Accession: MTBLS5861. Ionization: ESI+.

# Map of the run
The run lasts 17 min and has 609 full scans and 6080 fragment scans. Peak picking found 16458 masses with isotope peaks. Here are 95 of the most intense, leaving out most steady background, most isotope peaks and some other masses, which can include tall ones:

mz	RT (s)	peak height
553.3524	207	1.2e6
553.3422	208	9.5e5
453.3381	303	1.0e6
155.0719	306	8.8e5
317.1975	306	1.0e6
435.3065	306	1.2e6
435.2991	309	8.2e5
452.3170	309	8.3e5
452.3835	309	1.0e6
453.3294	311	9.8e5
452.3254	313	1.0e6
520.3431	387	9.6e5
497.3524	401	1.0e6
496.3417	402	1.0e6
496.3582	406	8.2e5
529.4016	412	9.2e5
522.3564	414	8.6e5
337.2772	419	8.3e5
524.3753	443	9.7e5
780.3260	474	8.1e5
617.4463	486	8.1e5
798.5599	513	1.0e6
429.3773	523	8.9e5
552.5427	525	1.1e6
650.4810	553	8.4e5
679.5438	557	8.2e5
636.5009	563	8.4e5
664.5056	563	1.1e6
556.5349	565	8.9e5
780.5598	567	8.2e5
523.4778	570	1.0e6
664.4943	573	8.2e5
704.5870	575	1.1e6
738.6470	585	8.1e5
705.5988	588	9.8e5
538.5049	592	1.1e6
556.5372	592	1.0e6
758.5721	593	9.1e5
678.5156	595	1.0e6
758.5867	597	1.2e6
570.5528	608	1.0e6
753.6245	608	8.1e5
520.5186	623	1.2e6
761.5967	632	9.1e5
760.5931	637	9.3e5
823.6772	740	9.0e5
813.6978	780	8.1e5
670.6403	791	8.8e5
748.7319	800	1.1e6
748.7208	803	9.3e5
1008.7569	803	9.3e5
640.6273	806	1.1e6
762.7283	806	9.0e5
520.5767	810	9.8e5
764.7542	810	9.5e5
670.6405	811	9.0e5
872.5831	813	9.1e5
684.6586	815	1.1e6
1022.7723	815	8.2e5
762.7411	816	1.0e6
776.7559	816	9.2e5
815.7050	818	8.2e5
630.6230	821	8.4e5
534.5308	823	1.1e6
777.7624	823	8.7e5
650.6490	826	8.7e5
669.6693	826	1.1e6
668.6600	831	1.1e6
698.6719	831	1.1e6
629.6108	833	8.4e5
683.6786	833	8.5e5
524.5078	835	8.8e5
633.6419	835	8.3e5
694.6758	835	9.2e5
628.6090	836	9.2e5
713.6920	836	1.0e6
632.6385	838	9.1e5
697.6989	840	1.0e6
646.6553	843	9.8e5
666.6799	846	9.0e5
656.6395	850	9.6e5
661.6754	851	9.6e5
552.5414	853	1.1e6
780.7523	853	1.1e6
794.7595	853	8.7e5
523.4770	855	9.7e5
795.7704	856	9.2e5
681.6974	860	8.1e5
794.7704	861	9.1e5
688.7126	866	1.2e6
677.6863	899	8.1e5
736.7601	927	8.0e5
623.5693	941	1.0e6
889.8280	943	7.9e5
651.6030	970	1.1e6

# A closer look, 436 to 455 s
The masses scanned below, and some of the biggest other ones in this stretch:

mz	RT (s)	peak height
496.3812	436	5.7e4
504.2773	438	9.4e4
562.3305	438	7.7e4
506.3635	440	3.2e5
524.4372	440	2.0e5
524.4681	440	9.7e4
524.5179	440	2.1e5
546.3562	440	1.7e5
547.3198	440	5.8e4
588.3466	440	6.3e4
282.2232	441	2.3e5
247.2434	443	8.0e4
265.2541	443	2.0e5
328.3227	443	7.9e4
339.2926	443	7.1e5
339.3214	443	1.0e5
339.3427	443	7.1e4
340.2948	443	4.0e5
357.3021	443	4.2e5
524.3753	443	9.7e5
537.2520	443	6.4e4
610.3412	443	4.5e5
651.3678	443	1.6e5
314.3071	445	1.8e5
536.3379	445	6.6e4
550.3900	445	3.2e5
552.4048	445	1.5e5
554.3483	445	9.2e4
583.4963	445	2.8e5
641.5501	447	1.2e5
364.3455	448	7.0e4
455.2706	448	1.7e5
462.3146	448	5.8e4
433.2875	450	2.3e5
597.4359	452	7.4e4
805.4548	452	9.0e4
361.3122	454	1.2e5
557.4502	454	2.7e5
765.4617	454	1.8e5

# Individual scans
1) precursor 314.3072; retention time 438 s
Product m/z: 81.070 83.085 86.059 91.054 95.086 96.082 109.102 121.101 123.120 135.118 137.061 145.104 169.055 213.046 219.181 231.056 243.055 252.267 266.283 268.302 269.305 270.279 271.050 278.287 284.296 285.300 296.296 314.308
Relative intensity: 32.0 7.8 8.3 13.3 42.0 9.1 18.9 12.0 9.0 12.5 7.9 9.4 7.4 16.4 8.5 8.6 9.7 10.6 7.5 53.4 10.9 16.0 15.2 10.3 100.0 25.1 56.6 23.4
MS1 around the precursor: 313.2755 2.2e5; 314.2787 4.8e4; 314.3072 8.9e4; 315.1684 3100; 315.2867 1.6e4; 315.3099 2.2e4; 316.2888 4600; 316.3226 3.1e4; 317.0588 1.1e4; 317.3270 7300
Composition C19H40NO2+; not identified further.
Peak formulas, by exact mass: 81.070 C6H9+; 83.085 C6H11+; 86.059 C4H8NO+; 91.054 C7H7+; 95.086 C7H11+; 96.082 C6H10N+; 109.102 C8H13+; 121.101 C9H13+; 135.118 C10H15+; 268.302 C18H38N+; 270.279 C17H36NO+; 278.287 C19H36N+; 284.296 C18H38NO+; 296.296 C19H38NO+; 314.308 precursor

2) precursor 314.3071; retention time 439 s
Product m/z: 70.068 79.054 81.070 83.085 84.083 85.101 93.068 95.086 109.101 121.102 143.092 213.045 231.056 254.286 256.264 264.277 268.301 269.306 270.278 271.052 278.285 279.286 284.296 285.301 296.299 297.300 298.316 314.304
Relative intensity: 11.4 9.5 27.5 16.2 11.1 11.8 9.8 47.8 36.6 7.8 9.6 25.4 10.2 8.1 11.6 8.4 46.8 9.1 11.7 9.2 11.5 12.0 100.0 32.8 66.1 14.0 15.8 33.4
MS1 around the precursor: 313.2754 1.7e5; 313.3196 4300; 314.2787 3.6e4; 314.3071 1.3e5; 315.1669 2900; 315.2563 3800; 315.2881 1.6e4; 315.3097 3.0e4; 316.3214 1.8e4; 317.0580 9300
Composition C19H40NO2+; not identified further.
Peak formulas, by exact mass: 79.054 C6H7+; 81.070 C6H9+; 83.085 C6H11+; 85.101 C6H13+; 95.086 C7H11+; 109.101 C8H13+; 121.102 C9H13+; 254.286 C17H36N+; 256.264 C16H34NO+; 268.301 C18H38N+; 278.285 C19H36N+; 284.296 C18H38NO+; 314.304 precursor

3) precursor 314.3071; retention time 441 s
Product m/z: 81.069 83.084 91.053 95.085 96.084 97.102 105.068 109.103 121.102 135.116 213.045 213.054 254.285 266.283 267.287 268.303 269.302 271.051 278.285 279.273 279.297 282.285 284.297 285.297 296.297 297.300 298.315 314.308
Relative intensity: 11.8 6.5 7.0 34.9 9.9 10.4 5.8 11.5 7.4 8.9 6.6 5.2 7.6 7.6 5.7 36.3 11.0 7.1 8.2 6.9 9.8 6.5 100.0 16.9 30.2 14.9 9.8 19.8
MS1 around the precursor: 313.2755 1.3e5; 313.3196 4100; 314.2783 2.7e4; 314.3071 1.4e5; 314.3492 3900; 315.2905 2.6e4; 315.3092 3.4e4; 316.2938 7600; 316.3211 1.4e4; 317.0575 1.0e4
Composition C19H40NO2+; not identified further.
Candidates for C19H39NO2 [M+H]+, with the chance of each: 2-amino-1-hydroxynonadecan-3-one, CCCCCCCCCCCCCCCCC(=O)C(N)CO 0.20; not listed 0.80
Peak formulas, by exact mass: 81.069 C6H9+; 95.085 C7H11+; 97.102 C7H13+; 109.103 C8H13+; 121.102 C9H13+; 254.285 C17H36N+; 278.285 C19H36N+; 284.297 C18H38NO+; 296.297 C19H38NO+; 314.308 precursor

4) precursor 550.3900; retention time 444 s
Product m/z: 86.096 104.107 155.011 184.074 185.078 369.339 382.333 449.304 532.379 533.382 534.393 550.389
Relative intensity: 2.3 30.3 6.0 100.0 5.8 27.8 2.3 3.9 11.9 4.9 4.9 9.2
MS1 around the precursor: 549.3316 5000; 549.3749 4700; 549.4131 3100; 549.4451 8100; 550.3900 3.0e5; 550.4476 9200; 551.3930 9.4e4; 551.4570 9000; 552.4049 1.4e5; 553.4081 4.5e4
LPC 20:1, C28H56NO7P, [M+H]+; lysophosphatidylcholine by its class-specific fragments. The chain is known only by its carbons and double bonds.
Peak formulas, by exact mass: 104.107 C5H14NO+; 155.011 C3H8O5P+; 184.074 C5H15NO4P+; 369.339 C23H45O3+; 532.379 C28H55NO6P+; 550.389 precursor

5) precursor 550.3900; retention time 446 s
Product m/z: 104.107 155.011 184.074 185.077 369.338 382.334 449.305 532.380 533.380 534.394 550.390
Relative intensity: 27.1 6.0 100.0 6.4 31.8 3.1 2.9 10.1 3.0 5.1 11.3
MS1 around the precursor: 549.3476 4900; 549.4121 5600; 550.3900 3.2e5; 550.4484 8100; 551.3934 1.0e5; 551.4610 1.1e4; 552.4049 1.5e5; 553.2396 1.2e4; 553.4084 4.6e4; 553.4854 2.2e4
Fragments are those of a lysophosphatidylcholine. Mass fits LPC 20:1, C28H56NO7P, as [M+H]+. The chain is known only by its carbons and double bonds.
Peak formulas, by exact mass: 104.107 C5H14NO+; 155.011 C3H8O5P+; 184.074 C5H15NO4P+; 369.338 C23H45O3+; 532.380 C28H55NO6P+; 550.390 precursor

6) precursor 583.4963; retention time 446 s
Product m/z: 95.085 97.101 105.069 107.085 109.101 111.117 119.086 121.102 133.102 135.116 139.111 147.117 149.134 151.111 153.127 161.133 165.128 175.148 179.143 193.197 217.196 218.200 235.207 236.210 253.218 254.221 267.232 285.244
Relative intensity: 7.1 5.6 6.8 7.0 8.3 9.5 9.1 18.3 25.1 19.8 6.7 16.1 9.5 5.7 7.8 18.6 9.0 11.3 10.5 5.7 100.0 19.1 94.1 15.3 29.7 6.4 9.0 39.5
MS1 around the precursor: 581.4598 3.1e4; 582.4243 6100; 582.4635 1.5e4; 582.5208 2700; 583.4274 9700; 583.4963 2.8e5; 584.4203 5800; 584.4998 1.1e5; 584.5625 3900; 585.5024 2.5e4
Candidate ion formulas, none certain: C35H67O6+ 0.85. If right, neutral C35H66O6, [M+H]+. Assuming C35H67O6+: assigned ions: 285.244 C17H33O3+, 267.232 C17H31O2+, 253.218 C16H29O2+, 235.207 C16H27O+, 217.196 C16H25+, 193.197 C14H25+, 179.143 C12H19O+, 175.148 C13H19+, 165.128 C11H17O+, 161.133 C12H17+, 153.127 C10H17O+, 151.111 C10H15O+, 149.134 C11H17+, 147.117 C11H15+, 139.111 C9H15O+, 135.116 C10H15+, 133.102 C10H13+, 121.102 C9H13+, 119.086 C9H11+, 111.117 C8H15+, 109.101 C8H13+, 107.085 C8H11+, 105.069 C8H9+, 97.101 C7H13+, 95.085 C7H11+.

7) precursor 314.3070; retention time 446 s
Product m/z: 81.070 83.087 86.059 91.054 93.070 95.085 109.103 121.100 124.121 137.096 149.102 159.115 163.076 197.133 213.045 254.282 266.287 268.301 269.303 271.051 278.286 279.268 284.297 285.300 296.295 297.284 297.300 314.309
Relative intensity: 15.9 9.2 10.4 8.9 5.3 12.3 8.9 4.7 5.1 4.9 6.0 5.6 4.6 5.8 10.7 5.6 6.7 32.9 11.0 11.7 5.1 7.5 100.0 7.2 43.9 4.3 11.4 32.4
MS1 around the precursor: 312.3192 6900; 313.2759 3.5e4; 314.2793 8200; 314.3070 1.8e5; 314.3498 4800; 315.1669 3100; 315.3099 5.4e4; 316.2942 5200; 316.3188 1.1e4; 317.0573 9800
Composition C19H40NO2+; not identified further.
Candidates for C19H39NO2 [M+H]+, with the chance of each: 2-amino-1-hydroxynonadecan-3-one, CCCCCCCCCCCCCCCCC(=O)C(N)CO 0.20; not listed 0.80
Peak formulas, by exact mass: 81.070 C6H9+; 83.087 C6H11+; 91.054 C7H7+; 93.070 C7H9+; 95.085 C7H11+; 137.096 C9H13O+; 266.287 C18H36N+; 268.301 C18H38N+; 278.286 C19H36N+; 279.268 C19H35O+; 284.297 C18H38NO+; 296.295 C19H38NO+; 314.309 precursor

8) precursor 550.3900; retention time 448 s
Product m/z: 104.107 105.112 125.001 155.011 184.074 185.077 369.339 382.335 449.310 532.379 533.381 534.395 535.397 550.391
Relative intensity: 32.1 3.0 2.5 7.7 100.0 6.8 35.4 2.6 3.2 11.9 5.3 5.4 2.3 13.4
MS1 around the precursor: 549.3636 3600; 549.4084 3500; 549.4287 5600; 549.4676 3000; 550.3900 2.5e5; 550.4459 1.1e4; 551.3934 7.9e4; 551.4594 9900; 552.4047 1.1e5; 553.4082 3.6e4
Level 3: LPC 20:1 | C28H56NO7P | [M+H]+.
Peak formulas, by exact mass: 104.107 C5H14NO+; 155.011 C3H8O5P+; 184.074 C5H15NO4P+; 369.339 C23H45O3+; 532.379 C28H55NO6P+; 550.391 precursor

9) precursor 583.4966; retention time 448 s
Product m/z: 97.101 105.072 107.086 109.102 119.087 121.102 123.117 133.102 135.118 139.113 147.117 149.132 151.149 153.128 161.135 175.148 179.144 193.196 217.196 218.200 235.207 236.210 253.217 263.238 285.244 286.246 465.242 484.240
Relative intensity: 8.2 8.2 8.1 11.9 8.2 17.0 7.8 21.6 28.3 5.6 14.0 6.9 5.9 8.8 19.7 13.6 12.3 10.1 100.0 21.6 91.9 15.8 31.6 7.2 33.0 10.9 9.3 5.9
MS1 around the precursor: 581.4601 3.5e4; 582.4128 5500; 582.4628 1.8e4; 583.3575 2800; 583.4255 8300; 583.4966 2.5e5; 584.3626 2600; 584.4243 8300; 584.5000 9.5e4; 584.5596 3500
Candidate ion formulas, none certain: C35H67O6+ 0.81. If right, neutral C35H66O6, [M+H]+. Assuming C35H67O6+: assigned product ions: 285.244 C17H33O3+, 263.238 C18H31O+, 253.217 C16H29O2+, 235.207 C16H27O+, 217.196 C16H25+, 193.196 C14H25+, 179.144 C12H19O+, 175.148 C13H19+, 153.128 C10H17O+, 151.149 C11H19+, 147.117 C11H15+, 139.113 C9H15O+, 135.118 C10H15+, 133.102 C10H13+, 123.117 C9H15+, 121.102 C9H13+, 119.087 C9H11+, 109.102 C8H13+, 107.086 C8H11+, 97.101 C7H13+.

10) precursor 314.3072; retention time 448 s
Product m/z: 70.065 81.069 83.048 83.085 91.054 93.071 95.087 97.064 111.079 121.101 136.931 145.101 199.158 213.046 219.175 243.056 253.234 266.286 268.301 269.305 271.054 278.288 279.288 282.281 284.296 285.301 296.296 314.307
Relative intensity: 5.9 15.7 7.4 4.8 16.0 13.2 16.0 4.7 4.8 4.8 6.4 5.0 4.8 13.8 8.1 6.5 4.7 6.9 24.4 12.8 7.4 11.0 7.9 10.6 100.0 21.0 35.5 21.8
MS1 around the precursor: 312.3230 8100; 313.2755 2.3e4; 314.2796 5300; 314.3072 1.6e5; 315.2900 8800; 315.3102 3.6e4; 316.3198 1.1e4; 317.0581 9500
Ion C19H40NO2+, likely [M+H]+ of C19H39NO2; structure open.
Peak formulas, by exact mass: 70.065 C4H8N+; 81.069 C6H9+; 83.085 C6H11+; 91.054 C7H7+; 93.071 C7H9+; 95.087 C7H11+; 97.064 C6H9O+; 121.101 C9H13+; 266.286 C18H36N+; 268.301 C18H38N+; 282.281 C18H36NO+; 284.296 C18H38NO+; 296.296 C19H38NO+; 314.307 precursor

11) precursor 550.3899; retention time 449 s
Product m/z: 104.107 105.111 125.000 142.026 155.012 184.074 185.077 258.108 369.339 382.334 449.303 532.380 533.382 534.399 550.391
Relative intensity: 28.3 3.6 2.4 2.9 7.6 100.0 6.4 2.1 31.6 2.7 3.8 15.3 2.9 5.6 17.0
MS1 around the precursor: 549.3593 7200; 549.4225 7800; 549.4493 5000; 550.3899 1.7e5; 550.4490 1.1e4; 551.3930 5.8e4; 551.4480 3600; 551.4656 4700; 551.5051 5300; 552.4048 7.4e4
[M+H]+ of LPC 20:1, C28H56NO7P (rule-based lipid annotation). The chain is known only by its carbons and double bonds.
Peak formulas, by exact mass: 104.107 C5H14NO+; 155.012 C3H8O5P+; 184.074 C5H15NO4P+; 369.339 C23H45O3+; 532.380 C28H55NO6P+; 550.391 precursor

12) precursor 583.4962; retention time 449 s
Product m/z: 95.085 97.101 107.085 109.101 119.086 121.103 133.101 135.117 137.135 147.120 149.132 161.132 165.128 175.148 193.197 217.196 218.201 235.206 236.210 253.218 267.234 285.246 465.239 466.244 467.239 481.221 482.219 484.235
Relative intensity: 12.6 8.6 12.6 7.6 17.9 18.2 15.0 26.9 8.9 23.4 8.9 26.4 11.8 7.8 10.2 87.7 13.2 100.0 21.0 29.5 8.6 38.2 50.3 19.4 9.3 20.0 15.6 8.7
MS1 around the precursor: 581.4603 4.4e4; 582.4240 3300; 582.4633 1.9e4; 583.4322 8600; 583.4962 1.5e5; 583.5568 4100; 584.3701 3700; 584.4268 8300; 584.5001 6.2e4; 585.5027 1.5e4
Fragments with one fitting formula: 161.132 C12H17+, 135.117 C10H15+, 121.103 C9H13+, 119.086 C9H11+, 97.101 C7H13+, 95.085 C7H11+.

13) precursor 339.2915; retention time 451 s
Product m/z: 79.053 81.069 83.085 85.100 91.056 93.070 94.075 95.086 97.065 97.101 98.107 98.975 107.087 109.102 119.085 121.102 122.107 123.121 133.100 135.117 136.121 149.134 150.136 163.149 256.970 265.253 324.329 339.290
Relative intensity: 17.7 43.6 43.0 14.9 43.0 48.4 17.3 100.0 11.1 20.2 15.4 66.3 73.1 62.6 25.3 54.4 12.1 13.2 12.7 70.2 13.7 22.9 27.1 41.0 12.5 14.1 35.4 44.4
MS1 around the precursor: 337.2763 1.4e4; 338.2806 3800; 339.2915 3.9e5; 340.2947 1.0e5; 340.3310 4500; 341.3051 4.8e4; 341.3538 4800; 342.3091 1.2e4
Composition C21H39O3+; not identified further.
Candidates for C21H38O3 [M+H]+, with the chance of each: Glycidyl oleate, CCCCCCCCC=CCCCCCCCC(=O)OCC1CO1 0.17; 18-oxononadec-11-en-7-yl acetate, CCCCCCC(CCCC=CCCCCCC(C)=O)OC(C)=O 0.04; not listed 0.79
Peak formulas, by exact mass: 91.056 C7H7+; 93.070 C7H9+; 95.086 C7H11+; 97.065 C6H9O+; 97.101 C7H13+; 107.087 C8H11+; 109.102 C8H13+; 121.102 C9H13+; 135.117 C10H15+; 149.134 C11H17+; 163.149 C12H19+; 265.253 C18H33O+; 339.290 precursor

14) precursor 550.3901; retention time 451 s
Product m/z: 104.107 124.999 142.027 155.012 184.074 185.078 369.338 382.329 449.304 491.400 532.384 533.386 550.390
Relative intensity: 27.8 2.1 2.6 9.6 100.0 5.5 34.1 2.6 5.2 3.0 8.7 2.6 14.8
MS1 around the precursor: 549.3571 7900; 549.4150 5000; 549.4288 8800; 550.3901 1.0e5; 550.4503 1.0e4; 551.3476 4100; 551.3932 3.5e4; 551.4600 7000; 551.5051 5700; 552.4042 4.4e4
Level 3: LPC 20:1 | C28H56NO7P | [M+H]+.
Peak formulas, by exact mass: 104.107 C5H14NO+; 155.012 C3H8O5P+; 184.074 C5H15NO4P+; 369.338 C23H45O3+; 449.304 C23H46O6P+; 550.390 precursor

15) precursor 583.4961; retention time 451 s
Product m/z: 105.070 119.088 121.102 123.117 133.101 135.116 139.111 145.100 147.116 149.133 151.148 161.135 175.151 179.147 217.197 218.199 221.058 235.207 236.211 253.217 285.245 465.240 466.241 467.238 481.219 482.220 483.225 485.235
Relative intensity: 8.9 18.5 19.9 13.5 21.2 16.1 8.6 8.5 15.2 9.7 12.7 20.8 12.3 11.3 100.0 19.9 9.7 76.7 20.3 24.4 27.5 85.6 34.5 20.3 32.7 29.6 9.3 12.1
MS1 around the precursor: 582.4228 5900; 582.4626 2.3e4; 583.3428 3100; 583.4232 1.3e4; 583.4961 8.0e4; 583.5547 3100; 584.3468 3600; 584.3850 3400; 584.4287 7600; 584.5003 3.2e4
Fragments with one fitting formula: 151.148 C11H19+, 149.133 C11H17+, 123.117 C9H15+, 121.102 C9H13+, 105.070 C8H9+.

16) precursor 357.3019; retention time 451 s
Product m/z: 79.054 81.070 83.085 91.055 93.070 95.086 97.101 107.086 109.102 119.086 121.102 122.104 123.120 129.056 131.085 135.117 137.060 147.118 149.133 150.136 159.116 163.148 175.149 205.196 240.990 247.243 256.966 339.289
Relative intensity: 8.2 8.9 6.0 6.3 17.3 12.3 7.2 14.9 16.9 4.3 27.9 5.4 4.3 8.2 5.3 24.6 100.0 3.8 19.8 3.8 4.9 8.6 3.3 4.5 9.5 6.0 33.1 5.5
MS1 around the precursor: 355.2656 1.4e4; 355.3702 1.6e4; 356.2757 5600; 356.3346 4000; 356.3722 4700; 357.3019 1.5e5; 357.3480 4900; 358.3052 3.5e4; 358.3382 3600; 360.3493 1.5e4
A weak lead: MG 18:1, C21H40O4, [M+H]+.
Peak formulas, by exact mass: 79.054 C6H7+; 81.070 C6H9+; 83.085 C6H11+; 91.055 C7H7+; 93.070 C7H9+; 95.086 C7H11+; 97.101 C7H13+; 107.086 C8H11+; 109.102 C8H13+; 119.086 C9H11+; 121.102 C9H13+; 129.056 C6H9O3+; 131.085 C10H11+; 135.117 C10H15+; 137.060 C8H9O2+; 149.133 C11H17+; 163.148 C12H19+; 247.243 C18H31+; 339.289 C21H39O3+

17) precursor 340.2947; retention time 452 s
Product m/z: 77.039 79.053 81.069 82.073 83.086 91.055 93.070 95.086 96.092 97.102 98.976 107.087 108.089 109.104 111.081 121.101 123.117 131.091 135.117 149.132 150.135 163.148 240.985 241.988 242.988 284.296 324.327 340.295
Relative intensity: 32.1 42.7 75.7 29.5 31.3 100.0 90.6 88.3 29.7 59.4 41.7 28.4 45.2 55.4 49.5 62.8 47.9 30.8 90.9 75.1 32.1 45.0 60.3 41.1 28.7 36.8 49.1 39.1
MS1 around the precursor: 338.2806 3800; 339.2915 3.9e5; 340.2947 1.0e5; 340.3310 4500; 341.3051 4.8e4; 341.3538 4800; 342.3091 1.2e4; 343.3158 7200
Composition C21H39O3+; not identified further. What was isolated is the M+1 isotope of that ion.

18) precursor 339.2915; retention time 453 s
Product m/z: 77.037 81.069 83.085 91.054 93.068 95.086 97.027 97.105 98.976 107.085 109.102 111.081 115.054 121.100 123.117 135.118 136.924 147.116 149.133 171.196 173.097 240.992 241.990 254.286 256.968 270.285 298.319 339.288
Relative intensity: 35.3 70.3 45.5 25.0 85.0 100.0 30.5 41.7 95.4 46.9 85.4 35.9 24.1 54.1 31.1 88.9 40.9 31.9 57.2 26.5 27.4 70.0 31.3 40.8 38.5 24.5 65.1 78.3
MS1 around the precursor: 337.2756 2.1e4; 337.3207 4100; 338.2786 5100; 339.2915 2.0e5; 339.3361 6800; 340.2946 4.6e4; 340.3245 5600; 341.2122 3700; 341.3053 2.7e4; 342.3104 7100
Appears at about the same time as scan 16, and the two masses fit one molecule, C21H40O4, as [M+H]+ there and [M+H-H2O]+ here. Going by this scan only: Fragments with one fitting formula: 149.133 C11H17+, 135.118 C10H15+, 123.117 C9H15+, 115.054 C9H7+, 111.081 C7H11O+, 109.102 C8H13+, 95.086 C7H11+, 83.085 C6H11+.

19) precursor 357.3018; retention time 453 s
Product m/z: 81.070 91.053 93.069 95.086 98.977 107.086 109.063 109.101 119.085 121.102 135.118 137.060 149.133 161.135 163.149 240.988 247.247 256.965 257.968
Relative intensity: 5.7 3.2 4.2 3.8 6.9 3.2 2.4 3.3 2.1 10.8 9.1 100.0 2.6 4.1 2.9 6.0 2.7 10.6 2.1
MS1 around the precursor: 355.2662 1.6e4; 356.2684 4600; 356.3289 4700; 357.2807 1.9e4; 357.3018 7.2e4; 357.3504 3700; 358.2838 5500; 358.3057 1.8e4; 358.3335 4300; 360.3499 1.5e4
A weak lead: MG 18:1, C21H40O4, [M+H]+.
Peak formulas, by exact mass: 81.070 C6H9+; 121.102 C9H13+; 135.118 C10H15+; 137.060 C8H9O2+

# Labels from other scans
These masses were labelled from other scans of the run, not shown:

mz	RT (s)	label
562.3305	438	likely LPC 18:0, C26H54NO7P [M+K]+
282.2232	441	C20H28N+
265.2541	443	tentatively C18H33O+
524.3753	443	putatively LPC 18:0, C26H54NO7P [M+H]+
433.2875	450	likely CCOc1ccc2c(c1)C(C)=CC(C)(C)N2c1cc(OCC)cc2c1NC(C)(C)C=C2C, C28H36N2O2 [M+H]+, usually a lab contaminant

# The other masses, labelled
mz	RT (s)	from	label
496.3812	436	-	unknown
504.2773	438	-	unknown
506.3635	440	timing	probably [M+H-H2O]+ of the molecule that gives 524.3753 (putatively LPC 18:0)
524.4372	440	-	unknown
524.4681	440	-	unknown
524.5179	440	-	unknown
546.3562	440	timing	probably [M+Na]+ of the molecule that gives 524.3753 (putatively LPC 18:0)
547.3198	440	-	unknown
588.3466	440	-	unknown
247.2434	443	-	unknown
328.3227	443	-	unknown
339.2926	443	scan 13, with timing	probably [M+H-H2O]+ of the molecule that gives 357.3021 (tentatively MG 18:1)
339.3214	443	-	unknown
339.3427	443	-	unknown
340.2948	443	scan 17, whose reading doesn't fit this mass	unknown
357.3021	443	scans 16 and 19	tentatively MG 18:1, C21H40O4 [M+H]+
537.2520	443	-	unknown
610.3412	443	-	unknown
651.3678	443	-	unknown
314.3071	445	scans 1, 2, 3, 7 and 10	probably C19H39NO2 [M+H]+
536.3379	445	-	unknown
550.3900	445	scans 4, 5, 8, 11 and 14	LPC 20:1, C28H56NO7P [M+H]+
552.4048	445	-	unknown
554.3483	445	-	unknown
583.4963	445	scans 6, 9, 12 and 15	unknown
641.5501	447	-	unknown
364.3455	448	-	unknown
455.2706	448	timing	probably [M+Na]+ of the molecule that gives 433.2875 (C28H36N2O2), usually a lab contaminant
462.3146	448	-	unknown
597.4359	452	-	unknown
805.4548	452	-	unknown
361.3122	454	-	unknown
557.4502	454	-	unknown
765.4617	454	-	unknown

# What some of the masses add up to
- At 443 s, 3 masses probably come from one molecule, putatively LPC 18:0 (C26H54NO7P): 524.3753 [M+H]+, 546.3562 [M+Na]+ and 506.3635 [M+H-H2O]+.
- At 443 s, 2 masses probably come from one molecule, tentatively MG 18:1 (C21H40O4): 357.3021 [M+H]+ and 339.2926 [M+H-H2O]+.
- At 450 s, 2 masses probably come from one molecule, likely CCOc1ccc2c(c1)C(C)=CC(C)(C)N2c1cc(OCC)cc2c1NC(C)(C)C=C2C (C28H36N2O2), usually a lab contaminant: 433.2875 [M+H]+ and 455.2706 [M+Na]+.